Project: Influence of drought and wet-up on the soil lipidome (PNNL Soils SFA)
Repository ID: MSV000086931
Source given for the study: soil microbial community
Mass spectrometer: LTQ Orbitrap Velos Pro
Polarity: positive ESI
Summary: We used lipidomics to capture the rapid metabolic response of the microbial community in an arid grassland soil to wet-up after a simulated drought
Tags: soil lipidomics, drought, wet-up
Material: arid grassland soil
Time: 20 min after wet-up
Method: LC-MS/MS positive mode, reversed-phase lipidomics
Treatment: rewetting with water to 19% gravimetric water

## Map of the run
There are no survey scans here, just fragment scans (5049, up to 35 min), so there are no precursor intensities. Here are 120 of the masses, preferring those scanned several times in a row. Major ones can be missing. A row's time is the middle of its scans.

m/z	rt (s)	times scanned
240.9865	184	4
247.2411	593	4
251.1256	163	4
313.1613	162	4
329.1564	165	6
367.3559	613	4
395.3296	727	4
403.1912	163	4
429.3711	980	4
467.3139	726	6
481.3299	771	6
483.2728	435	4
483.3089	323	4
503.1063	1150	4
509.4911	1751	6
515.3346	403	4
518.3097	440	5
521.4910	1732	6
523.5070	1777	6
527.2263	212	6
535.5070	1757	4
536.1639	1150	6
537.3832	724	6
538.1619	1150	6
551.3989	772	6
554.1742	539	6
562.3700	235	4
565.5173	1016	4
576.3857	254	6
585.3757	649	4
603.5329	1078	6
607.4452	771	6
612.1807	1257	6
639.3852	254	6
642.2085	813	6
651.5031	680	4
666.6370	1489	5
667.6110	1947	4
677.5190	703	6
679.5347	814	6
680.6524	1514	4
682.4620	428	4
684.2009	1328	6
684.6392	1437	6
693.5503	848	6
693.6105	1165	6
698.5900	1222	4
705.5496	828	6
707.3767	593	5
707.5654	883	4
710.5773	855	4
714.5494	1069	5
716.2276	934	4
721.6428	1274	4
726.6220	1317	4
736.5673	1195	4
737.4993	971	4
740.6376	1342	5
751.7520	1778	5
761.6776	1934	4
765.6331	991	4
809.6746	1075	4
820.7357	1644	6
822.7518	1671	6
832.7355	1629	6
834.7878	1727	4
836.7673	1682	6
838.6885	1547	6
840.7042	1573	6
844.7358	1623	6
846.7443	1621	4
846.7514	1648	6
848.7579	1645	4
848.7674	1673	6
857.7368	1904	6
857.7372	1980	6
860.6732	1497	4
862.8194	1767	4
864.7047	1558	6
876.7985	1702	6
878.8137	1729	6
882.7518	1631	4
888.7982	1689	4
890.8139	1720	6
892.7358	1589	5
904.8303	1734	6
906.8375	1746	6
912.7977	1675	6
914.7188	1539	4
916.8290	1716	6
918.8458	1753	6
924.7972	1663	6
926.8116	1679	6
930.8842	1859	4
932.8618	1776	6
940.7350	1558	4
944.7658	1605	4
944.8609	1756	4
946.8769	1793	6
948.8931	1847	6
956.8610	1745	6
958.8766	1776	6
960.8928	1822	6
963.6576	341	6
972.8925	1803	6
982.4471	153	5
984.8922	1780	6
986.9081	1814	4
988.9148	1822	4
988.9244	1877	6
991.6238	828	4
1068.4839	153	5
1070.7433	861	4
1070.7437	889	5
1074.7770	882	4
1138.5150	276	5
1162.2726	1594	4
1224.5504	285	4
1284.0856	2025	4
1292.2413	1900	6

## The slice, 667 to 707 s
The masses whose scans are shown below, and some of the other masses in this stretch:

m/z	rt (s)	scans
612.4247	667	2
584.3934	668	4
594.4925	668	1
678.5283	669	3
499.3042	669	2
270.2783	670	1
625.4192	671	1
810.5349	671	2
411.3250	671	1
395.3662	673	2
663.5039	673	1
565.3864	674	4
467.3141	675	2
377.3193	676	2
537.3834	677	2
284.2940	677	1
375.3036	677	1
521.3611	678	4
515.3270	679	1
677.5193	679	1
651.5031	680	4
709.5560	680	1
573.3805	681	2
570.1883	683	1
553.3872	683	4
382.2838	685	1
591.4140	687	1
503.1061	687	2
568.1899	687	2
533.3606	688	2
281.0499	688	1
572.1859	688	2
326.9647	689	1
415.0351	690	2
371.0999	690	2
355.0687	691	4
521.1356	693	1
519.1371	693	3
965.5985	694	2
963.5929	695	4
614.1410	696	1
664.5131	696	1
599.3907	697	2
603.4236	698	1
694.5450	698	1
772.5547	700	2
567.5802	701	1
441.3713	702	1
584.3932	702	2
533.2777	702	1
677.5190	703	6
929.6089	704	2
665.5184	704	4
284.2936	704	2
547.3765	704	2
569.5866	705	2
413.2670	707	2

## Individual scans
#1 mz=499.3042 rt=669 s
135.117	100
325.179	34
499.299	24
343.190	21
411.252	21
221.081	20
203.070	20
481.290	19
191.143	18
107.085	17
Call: Ion formula C30H43O6+; adduct and structure open.
Peak assignments: 107.085: C8H11+ | 135.117: C10H15+ | 191.143: C13H19O+ | 203.070: C12H11O3+ | 221.081: C12H13O4+ | 325.179: C21H25O3+ | 343.190: C21H27O4+ | 411.252: C26H35O4+ (C4H8O2 lost) | 499.299: C30H43O6+ precursor

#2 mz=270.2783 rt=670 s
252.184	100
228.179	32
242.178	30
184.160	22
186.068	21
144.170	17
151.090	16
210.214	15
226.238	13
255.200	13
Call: Ion formula probably C17H36NO+. Much of the strong signal is not assigned to this ion.

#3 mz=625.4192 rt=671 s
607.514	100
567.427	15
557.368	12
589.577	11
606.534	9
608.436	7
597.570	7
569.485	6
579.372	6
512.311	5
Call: Ion formula probably C37H57N2O6+. A better scan would help confirm this. Much of the strong signal is not assigned to this ion.

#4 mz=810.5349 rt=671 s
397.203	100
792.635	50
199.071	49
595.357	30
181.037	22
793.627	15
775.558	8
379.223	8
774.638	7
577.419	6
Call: Ion formula C44H76NO12+; adduct and structure open. A better scan would help confirm this.
Peak assignments: 181.037: C8H7NO4+• | 397.203: C27H27NO2+•

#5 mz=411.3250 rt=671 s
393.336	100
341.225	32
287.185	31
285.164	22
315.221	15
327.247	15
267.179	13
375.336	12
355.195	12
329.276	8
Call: Ion formula probably C28H43O2+. A better scan would help confirm this. Much of the strong signal is not assigned to this ion.

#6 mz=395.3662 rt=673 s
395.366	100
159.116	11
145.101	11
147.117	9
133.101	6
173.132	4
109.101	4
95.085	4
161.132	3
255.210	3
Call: Ion formula probably C29H47+.
Peak assignments: 95.085: C7H11+ | 109.101: C8H13+ | 133.101: C10H13+ | 145.101: C11H13+ | 147.117: C11H15+ | 159.116: C12H15+ | 161.132: C12H17+ | 173.132: C13H17+ | 255.210: C19H27+ | 395.366: C29H47+ precursor
Candidates, with the chance of each: Ikshusterol, CCC(CCC(C)C1CCC2C3C(O)C=C4CC(O)CCC4(C)C3CCC12C)C(C)C as [M+H-2H2O]+, p=19% | Stigmast-4-ene-3,6-diol, CCC(CCC(C)C1CCC2C3CC(O)C4=CC(O)CCC4(C)C3CCC12C)C(C)C as [M+H-2H2O]+, p=4% | CCC(CCC(C)C1CCC2C3C=CC4=CC=CCC4(C)C3CCC12C)C(C)C as [M+H]+, p=4% | other, p=73%

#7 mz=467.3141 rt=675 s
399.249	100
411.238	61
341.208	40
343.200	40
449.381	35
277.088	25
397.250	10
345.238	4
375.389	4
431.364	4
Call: Ion formula probably C30H43O4+. A better scan would help confirm this. Much of the strong signal is not assigned to this ion.

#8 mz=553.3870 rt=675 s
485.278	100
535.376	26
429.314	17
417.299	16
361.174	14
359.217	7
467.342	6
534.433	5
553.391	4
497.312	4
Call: Ion formula C35H53O5+; adduct and structure open. A better scan would help confirm this. Much of the strong signal is not assigned to this ion.

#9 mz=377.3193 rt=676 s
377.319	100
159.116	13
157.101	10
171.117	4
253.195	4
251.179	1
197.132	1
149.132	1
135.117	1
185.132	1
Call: Ion formula probably C28H41+.
Peak assignments: 135.117: C10H15+ | 149.132: C11H17+ | 157.101: C12H13+ | 159.116: C12H15+ | 171.117: C13H15+ | 185.132: C14H17+ | 197.132: C15H17+ | 251.179: C19H23+ | 253.195: C19H25+ | 377.319: C28H41+ precursor

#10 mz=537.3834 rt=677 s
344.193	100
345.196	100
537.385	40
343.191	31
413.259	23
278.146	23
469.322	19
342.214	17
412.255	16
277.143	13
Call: Ion formula probably C35H51O4+. The selected precursor is its M+2 isotope peak.

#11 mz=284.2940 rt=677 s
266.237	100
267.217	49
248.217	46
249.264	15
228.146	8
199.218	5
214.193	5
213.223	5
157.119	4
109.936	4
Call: Ion formula probably C18H38NO+. Much of the strong signal is not assigned to this ion.

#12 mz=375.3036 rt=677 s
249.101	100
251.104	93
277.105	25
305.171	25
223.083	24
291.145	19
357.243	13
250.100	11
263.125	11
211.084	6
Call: Ion formula C28H39+; adduct and structure open. A better scan would help confirm this. Much of the strong signal is not assigned to this ion.

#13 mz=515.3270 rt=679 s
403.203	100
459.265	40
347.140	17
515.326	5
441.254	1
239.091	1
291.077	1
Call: Likely formula C31H47O4P ([M+H]+, ion C31H48O4P+).
Peak assignments: 347.140: C19H24O4P+ | 403.203: C23H32O4P+ | 459.265: C27H40O4P+ (C4H8 lost) | 515.326: C31H48O4P+ precursor

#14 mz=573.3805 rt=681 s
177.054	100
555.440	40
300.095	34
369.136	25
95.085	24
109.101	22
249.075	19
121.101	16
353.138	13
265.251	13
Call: By mass alone: 121.101 C9H13+, 109.101 C8H13+, 95.085 C7H11+.

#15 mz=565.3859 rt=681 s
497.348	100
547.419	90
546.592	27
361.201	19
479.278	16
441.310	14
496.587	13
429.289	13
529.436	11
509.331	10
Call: Ion formula probably C36H53O5+. A better scan would help confirm this. Much of the strong signal is not assigned to this ion.

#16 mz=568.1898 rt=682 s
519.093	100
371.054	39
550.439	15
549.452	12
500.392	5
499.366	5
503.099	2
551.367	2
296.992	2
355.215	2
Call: Likely siloxane background ion. A better scan would help confirm this.

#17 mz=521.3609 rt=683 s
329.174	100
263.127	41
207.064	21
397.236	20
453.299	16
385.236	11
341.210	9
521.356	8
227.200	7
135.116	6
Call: Losses from the precursor: C5H8 to 453.299. Ranked ion formulas (unconfirmed): C34H49O4+ 0.76. If C34H49O4+: peaks explained: 453.299 C29H41O4+, 397.236 C25H33O4+, 385.236 C24H33O4+, 341.210 C22H29O3+, 329.174 C20H25O4+, 263.127 C15H19O4+, 227.200 C14H27O2+, 207.064 C11H11O4+, 135.116 C10H15+.

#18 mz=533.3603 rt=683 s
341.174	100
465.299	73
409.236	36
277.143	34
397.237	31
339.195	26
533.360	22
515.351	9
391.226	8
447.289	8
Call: Ion formula probably C35H49O4+.
Peak assignments: 277.143: C16H21O4+ | 339.195: C22H27O3+ | 341.174: C21H25O4+ | 391.226: C26H31O3+ | 397.237: C25H33O4+ | 409.236: C26H33O4+ | 447.289: C30H39O3+ (C5H10O lost) | 465.299: C30H41O4+ (C5H8 lost) | 515.351: C35H47O3+ (H2O lost) | 533.360: C35H49O4+ precursor

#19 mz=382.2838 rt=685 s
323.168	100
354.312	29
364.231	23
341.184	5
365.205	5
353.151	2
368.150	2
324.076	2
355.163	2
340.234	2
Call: Ion formula probably C24H36N3O+. A better scan would help confirm this. Much of the strong signal is not assigned to this ion.

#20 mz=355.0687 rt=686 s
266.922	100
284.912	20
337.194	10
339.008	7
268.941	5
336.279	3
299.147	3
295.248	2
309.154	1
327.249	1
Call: Likely inorganic or metal-containing ion.

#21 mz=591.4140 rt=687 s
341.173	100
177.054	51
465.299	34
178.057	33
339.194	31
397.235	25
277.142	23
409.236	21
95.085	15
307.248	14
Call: By mass alone: 95.085 C7H11+.

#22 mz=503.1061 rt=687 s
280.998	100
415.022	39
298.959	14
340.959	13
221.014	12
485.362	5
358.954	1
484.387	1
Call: Likely siloxane background ion. A better scan would help confirm this.

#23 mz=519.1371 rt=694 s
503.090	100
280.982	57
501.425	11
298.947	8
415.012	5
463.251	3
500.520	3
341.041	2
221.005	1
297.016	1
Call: Likely siloxane background ion. A better scan would help confirm this.

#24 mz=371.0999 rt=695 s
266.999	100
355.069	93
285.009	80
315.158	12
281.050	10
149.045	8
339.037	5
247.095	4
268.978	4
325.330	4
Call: Likely siloxane background ion.

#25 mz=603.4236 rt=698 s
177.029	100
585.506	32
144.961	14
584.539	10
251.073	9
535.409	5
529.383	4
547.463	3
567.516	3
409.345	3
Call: Ion formula probably C36H59O7+. A better scan would help confirm this. Much of the strong signal is not assigned to this ion.

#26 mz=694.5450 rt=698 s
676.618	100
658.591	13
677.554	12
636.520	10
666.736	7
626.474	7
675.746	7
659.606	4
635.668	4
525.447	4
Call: Likely inorganic or metal-containing ion.

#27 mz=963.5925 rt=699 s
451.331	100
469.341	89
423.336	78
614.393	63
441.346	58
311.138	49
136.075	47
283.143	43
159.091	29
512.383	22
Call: By mass alone: 159.091 C10H11N2+, 136.075 C8H10NO+. Often a marker: 159.091 (tryptophan immonium), 136.075 (tyrosine immonium); isomers are possible.

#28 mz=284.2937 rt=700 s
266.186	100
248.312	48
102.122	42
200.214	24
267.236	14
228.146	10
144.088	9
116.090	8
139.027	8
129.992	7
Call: Ion formula probably C18H38NO+.

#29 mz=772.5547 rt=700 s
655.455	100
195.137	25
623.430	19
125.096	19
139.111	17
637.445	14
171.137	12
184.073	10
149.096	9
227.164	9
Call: By mass alone: 171.137 C10H19O2+, 149.096 C10H13O+, 139.111 C9H15O+, 125.096 C8H13O+.

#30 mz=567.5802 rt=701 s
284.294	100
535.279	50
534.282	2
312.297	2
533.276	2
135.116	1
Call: Ion formula probably C36H75N2O2+.
Peak assignments: 284.294: C18H38NO+

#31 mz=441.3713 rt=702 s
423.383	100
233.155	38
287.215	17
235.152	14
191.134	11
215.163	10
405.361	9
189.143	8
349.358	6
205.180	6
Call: Ion formula probably C30H49O2+. Much of the strong signal is not assigned to this ion.

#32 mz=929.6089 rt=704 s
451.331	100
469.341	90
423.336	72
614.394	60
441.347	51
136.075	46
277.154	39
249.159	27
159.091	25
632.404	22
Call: By mass alone: 159.091 C10H11N2+, 136.075 C8H10NO+. Often a marker: 159.091 (tryptophan immonium), 136.075 (tyrosine immonium); isomers are possible.

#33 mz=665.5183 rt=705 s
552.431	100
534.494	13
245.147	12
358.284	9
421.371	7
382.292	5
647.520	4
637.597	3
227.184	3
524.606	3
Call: Ion formula probably C37H69N4O6+. A better scan would help confirm this.

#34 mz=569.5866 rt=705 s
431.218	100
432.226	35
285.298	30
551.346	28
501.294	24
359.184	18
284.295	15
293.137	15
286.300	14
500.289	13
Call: Ion formula probably C36H75N2O2+. The selected precursor is its M+2 isotope peak.

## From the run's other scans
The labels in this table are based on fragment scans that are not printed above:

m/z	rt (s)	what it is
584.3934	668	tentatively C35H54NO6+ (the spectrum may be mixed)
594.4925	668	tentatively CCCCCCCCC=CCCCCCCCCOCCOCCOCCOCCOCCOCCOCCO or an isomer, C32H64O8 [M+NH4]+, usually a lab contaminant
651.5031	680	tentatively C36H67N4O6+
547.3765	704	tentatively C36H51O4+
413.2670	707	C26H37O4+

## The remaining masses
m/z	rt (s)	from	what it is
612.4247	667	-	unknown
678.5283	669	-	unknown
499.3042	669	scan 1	C30H43O6+
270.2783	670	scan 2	tentatively C17H36NO+ (the spectrum may be mixed)
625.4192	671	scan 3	tentatively C37H57N2O6+ (the spectrum may be mixed)
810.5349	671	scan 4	probably C44H76NO12+
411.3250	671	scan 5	tentatively C28H43O2+ (the spectrum may be mixed)
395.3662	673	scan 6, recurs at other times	tentatively C29H47+ (perhaps background, or a peak's tail)
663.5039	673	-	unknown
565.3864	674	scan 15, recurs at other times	tentatively C36H53O5+ (the spectrum may be mixed) (perhaps background, or a peak's tail)
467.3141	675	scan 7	tentatively C30H43O4+ (the spectrum may be mixed)
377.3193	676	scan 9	tentatively C28H41+
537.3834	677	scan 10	perhaps an isotope peak of C35H51O4+
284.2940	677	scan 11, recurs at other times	tentatively C18H38NO+ (the spectrum may be mixed) (perhaps background, or a peak's tail)
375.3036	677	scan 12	probably C28H39+ (the spectrum may be mixed)
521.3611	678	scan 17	unknown
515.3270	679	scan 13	probably C31H47O4P [M+H]+
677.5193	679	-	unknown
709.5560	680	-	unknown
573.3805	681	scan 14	unknown
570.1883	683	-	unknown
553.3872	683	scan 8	probably C35H53O5+ (the spectrum may be mixed)
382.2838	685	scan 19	tentatively C24H36N3O+ (the spectrum may be mixed)
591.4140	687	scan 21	unknown
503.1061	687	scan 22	probably a siloxane background ion
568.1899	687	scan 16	probably a siloxane background ion
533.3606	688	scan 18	tentatively C35H49O4+
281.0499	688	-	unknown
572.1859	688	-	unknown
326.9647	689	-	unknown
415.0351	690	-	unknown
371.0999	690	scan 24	probably a siloxane background ion
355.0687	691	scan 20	probably an inorganic or metal-containing ion
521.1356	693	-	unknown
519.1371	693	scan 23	probably a siloxane background ion
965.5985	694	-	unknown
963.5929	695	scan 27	unknown
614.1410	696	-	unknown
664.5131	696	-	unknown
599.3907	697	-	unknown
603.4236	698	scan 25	tentatively C36H59O7+ (the spectrum may be mixed)
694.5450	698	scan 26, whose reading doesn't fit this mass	unknown
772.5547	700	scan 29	unknown
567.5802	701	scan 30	tentatively C36H75N2O2+
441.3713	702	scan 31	tentatively C30H49O2+ (the spectrum may be mixed)
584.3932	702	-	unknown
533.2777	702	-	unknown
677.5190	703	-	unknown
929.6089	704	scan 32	unknown
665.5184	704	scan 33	tentatively C37H69N4O6+
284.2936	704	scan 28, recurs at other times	tentatively C18H38NO+ (perhaps background, or a peak's tail)
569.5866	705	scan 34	perhaps an isotope peak of C36H75N2O2+